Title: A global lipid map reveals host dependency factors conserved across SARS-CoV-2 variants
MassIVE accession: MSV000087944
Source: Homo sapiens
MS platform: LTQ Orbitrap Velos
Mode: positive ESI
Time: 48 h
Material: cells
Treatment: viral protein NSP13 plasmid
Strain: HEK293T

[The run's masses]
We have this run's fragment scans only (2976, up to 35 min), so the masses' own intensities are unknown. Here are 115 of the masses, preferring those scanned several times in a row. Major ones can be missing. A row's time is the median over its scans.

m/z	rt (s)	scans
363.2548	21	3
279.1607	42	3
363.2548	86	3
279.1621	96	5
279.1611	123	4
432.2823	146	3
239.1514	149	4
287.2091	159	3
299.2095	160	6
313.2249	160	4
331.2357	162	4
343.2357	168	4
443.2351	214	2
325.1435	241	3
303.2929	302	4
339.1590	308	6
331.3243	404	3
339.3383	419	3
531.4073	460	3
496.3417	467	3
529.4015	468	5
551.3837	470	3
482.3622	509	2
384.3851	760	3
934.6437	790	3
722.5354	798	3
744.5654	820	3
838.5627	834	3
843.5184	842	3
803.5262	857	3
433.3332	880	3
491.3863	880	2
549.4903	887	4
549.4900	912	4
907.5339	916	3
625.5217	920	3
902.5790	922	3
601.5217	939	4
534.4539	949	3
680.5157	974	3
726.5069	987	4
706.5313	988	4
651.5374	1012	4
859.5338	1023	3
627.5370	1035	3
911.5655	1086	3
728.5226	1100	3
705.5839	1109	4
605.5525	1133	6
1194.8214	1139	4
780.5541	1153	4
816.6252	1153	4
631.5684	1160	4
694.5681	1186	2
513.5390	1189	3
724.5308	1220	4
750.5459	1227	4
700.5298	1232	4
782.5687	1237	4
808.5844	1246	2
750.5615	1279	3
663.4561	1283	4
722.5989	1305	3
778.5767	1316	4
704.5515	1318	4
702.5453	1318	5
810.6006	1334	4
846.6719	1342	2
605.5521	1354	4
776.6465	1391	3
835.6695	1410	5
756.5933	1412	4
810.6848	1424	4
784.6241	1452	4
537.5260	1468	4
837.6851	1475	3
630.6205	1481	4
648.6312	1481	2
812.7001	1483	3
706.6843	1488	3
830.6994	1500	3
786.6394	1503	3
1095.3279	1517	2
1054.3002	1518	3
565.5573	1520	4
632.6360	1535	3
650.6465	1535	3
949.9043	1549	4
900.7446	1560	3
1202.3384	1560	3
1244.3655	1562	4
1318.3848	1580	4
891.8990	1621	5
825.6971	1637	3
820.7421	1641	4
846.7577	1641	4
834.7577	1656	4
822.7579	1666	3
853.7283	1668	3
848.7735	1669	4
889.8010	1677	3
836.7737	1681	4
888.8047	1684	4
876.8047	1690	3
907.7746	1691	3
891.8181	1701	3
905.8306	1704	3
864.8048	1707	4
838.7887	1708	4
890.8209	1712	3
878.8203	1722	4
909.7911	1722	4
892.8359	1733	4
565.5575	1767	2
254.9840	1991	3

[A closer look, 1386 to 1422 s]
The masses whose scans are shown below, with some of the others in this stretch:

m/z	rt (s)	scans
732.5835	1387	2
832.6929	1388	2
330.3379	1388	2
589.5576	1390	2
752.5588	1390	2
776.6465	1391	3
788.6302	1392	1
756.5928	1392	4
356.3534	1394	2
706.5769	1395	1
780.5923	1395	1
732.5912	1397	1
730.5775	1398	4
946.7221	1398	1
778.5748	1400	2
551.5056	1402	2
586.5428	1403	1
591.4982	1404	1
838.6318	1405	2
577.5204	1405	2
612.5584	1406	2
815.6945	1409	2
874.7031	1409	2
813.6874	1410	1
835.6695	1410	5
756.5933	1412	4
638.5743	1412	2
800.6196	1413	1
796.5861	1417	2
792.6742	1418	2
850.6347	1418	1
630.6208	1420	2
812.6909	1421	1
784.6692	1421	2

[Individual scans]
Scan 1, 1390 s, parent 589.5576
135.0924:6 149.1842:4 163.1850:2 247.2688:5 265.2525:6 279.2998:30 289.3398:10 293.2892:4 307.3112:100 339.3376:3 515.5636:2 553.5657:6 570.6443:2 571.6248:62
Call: The ion is C39H73O3+. A better scan would help confirm this. Some main peaks are unassigned, so the spectrum may be mixed.

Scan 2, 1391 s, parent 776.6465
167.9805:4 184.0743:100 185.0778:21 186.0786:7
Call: Likely the lipid PC O-36:1 (C44H88NO7P, [M+H]+). The selected precursor is its M+2 isotope peak.

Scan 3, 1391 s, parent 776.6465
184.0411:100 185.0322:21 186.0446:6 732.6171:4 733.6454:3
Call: Ion formula probably C44H89NO7P+. The selected precursor is its M+2 isotope peak.

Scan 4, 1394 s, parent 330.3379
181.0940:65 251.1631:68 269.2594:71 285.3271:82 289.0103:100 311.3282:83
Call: Ion formula probably C20H44NO2+. Some main peaks are unassigned, so the spectrum may be mixed.

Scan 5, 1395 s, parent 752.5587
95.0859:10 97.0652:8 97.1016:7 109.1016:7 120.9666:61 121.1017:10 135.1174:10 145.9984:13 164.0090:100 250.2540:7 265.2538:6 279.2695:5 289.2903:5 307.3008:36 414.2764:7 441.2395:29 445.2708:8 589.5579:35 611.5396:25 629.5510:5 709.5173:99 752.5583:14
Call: Ion formula probably C41H80NNaO7P+. A better scan would help confirm this.
Peak assignments: 752.5583: C41H80NNaO7P+ precursor | 709.5173: C39H75NaO7P+ loss of C2H5N | 629.5510: C39H74NaO4+ loss of C2H6NO3P | 611.5396: C39H72NaO3+ loss of C2H8NO4P | 589.5579: C39H73O3+ loss of C2H7NNaO4P | 445.2708: C21H43NaO6P+ | 441.2395: C21H39NaO6P+ | 414.2764: C20H42NNaO4P+ | 307.3008: C21H39O+ | 289.2903: C21H37+ | 279.2695: C19H35O+ | 265.2538: C18H33O+ | 250.2540: C17H32N+ | 164.0090: C2H8NNaO4P+ | 145.9984: C2H6NNaO3P+ | 135.1174: C10H15+ | 121.1017: C9H13+ | 109.1016: C8H13+ | 97.1016: C7H13+ | 97.0652: C6H9O+ | 95.0859: C7H11+

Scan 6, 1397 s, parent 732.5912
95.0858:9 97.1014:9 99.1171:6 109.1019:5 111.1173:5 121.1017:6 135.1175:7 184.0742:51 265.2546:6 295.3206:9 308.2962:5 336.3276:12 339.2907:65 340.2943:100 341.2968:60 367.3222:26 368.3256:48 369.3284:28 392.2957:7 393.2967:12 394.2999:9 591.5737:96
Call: Ion formula probably C41H83NO7P+. Class: Glycerophospholipids.
Peak assignments: 591.5737: C39H75O3+ loss of C2H8NO4P | 392.2957: C27H38NO+ | 367.3222: C23H43O3+ | 339.2907: C21H39O3+ | 336.3276: C22H42NO+ | 308.2962: C20H38NO+ | 265.2546: C18H33O+ | 184.0742: C5H15NO4P+ | 135.1175: C10H15+ | 121.1017: C9H13+ | 111.1173: C8H15+ | 109.1019: C8H13+ | 99.1171: C7H15+ | 97.1014: C7H13+ | 95.0858: C7H11+

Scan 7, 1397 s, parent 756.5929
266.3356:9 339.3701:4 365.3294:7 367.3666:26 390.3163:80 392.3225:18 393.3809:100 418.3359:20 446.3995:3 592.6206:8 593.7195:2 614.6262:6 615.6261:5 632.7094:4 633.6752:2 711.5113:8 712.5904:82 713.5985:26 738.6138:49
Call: Ion formula probably C43H83NO7P+. A better scan would help confirm this. Some main peaks are unassigned, so the spectrum may be mixed.

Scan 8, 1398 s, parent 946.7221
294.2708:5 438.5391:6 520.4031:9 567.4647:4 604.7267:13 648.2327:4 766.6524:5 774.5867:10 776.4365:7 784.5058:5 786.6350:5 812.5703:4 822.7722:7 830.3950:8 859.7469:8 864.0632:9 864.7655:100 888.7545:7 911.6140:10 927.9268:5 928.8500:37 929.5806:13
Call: Ion formula probably C52H100NO13+. A better scan would help confirm this. Some main peaks are unassigned, so the spectrum may be mixed.

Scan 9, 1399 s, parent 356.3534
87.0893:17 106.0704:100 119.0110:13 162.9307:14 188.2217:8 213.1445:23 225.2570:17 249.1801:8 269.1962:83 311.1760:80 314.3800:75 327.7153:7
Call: Ion formula probably C22H46NO2+. Some main peaks are unassigned, so the spectrum may be mixed.

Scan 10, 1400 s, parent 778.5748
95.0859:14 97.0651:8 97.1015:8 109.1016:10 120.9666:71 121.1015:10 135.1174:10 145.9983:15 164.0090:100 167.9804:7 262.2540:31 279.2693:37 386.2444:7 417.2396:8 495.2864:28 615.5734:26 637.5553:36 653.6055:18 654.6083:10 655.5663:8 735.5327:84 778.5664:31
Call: Ion formula probably C43H82NNaO7P+. Class: Glycerophospholipids.
Peak assignments: 778.5664: C43H82NNaO7P+ precursor | 735.5327: C41H77NaO7P+ loss of C2H5N | 655.5663: C41H76NaO4+ loss of C2H6NO3P | 637.5553: C41H74NaO3+ loss of C2H8NO4P | 495.2864: C25H45NaO6P+ | 417.2396: C19H39NaO6P+ | 386.2444: C18H38NNaO4P+ | 279.2693: C19H35O+ | 262.2540: C18H32N+ | 164.0090: C2H8NNaO4P+ | 145.9983: C2H6NNaO3P+ | 135.1174: C10H15+ | 121.1015: C9H13+ | 109.1016: C8H13+ | 97.1015: C7H13+ | 97.0651: C6H9O+ | 95.0859: C7H11+

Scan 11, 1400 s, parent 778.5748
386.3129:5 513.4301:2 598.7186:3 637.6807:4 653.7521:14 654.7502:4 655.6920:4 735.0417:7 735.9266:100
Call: Ion formula probably C43H82NNaO7P+. A better scan would help confirm this. Some main peaks are unassigned, so the spectrum may be mixed.

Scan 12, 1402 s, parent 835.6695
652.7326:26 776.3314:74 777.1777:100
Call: The ion is C47H93N2NaO6P+. A better scan would help confirm this. Some main peaks are unassigned, so the spectrum may be mixed.

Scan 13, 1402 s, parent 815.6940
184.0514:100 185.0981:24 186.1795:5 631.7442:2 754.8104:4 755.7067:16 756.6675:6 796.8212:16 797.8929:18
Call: Ion formula probably C47H94N2O6P+. The selected precursor is its M+2 isotope peak.

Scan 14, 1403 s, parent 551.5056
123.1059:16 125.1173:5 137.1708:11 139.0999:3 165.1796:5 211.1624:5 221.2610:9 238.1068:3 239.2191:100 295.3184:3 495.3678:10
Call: The ion is C35H67O4+. A better scan would help confirm this. Some main peaks are unassigned, so the spectrum may be mixed.

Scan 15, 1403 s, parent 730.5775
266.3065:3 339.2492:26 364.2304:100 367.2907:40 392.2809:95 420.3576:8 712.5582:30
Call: Ion formula probably C41H81NO7P+. A better scan would help confirm this.

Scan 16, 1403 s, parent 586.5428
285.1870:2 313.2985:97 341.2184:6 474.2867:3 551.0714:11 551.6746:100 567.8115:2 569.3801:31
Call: The ion is C35H72NO5+. Some main peaks are unassigned, so the spectrum may be mixed.

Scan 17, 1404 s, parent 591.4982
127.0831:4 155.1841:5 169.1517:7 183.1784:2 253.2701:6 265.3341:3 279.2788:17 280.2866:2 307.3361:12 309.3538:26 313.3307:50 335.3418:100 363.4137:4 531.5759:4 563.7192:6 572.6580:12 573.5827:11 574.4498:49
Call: The ion is C35H68NaO5+. Another ion of the same compound would help confirm this.

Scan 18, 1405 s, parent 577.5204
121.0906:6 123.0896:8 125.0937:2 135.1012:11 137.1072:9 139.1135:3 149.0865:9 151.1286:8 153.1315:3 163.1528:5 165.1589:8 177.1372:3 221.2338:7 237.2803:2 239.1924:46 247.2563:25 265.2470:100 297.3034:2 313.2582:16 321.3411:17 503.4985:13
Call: The ion is C37H69O4+. A better scan would help confirm this. Some main peaks are unassigned, so the spectrum may be mixed.

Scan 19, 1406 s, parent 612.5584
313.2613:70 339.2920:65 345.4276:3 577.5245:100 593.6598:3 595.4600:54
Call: The ion is C37H74NO5+.

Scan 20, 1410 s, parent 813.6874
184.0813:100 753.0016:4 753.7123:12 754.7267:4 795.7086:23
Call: The ion is C47H94N2O6P+. A better scan would help confirm this.

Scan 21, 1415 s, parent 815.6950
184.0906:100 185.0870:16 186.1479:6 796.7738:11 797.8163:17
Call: Ion formula probably C47H94N2O6P+. The selected precursor is its M+2 isotope peak.

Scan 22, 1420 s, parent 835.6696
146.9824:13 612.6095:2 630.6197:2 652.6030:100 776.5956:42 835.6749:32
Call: [M+Na]+ of SM 42:2;O2, C47H93N2O6P.
Peak assignments: 835.6749: C47H93N2NaO6P+ precursor | 776.5956: C44H84NNaO6P+ loss of C3H9N | 146.9824: C2H5NaO4P+

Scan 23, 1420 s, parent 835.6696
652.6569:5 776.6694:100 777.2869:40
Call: Likely the lipid SM 42:2;O2 (C47H93N2O6P, [M+Na]+). A better scan would help confirm this.
Peak assignments: 776.6694: C46H92NNaO4P+ loss of CHNO2

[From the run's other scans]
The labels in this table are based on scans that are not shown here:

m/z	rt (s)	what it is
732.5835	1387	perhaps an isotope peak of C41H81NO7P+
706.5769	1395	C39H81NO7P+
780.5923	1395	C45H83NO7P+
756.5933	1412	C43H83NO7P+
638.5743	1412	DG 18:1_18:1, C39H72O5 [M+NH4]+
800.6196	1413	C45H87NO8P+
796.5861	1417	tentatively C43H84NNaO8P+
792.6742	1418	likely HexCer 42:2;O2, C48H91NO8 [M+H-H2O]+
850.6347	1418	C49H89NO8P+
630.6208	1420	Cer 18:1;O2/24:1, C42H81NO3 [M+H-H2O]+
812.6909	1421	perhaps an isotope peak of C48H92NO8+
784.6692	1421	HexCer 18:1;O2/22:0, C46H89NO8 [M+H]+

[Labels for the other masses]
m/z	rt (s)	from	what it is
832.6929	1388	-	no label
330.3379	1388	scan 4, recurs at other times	tentatively C20H44NO2+ (the spectrum may be mixed) (perhaps background, or a peak's tail)
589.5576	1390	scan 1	probably C39H73O3+ (the spectrum may be mixed)
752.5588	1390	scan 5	tentatively C41H80NNaO7P+
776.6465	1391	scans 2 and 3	perhaps an isotope peak of C44H89NO7P+
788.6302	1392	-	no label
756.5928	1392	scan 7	tentatively C43H83NO7P+ (the spectrum may be mixed)
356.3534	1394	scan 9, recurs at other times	tentatively C22H46NO2+ (the spectrum may be mixed) (perhaps background, or a peak's tail)
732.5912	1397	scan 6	tentatively C41H83NO7P+
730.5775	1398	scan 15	tentatively C41H81NO7P+
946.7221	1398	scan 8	tentatively C52H100NO13+ (the spectrum may be mixed)
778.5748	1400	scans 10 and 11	tentatively C43H82NNaO7P+
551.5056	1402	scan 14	probably C35H67O4+ (the spectrum may be mixed)
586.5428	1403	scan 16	probably C35H72NO5+ (the spectrum may be mixed)
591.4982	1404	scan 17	probably C35H68NaO5+
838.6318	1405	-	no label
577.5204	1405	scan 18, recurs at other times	probably C37H69O4+ (the spectrum may be mixed) (perhaps background, or a peak's tail)
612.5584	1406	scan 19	probably C37H74NO5+
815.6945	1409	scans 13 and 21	perhaps an isotope peak of C47H94N2O6P+
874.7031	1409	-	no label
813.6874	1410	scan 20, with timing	probably [M+H]+ of the molecule that gives 835.6695 (SM 42:2;O2)
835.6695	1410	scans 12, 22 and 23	SM 42:2;O2, C47H93N2O6P [M+Na]+

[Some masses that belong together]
- At 1410 s, 2 masses probably come from one molecule, SM 42:2;O2 (C47H93N2O6P): 835.6695 [M+Na]+ and 813.6874 [M+H]+.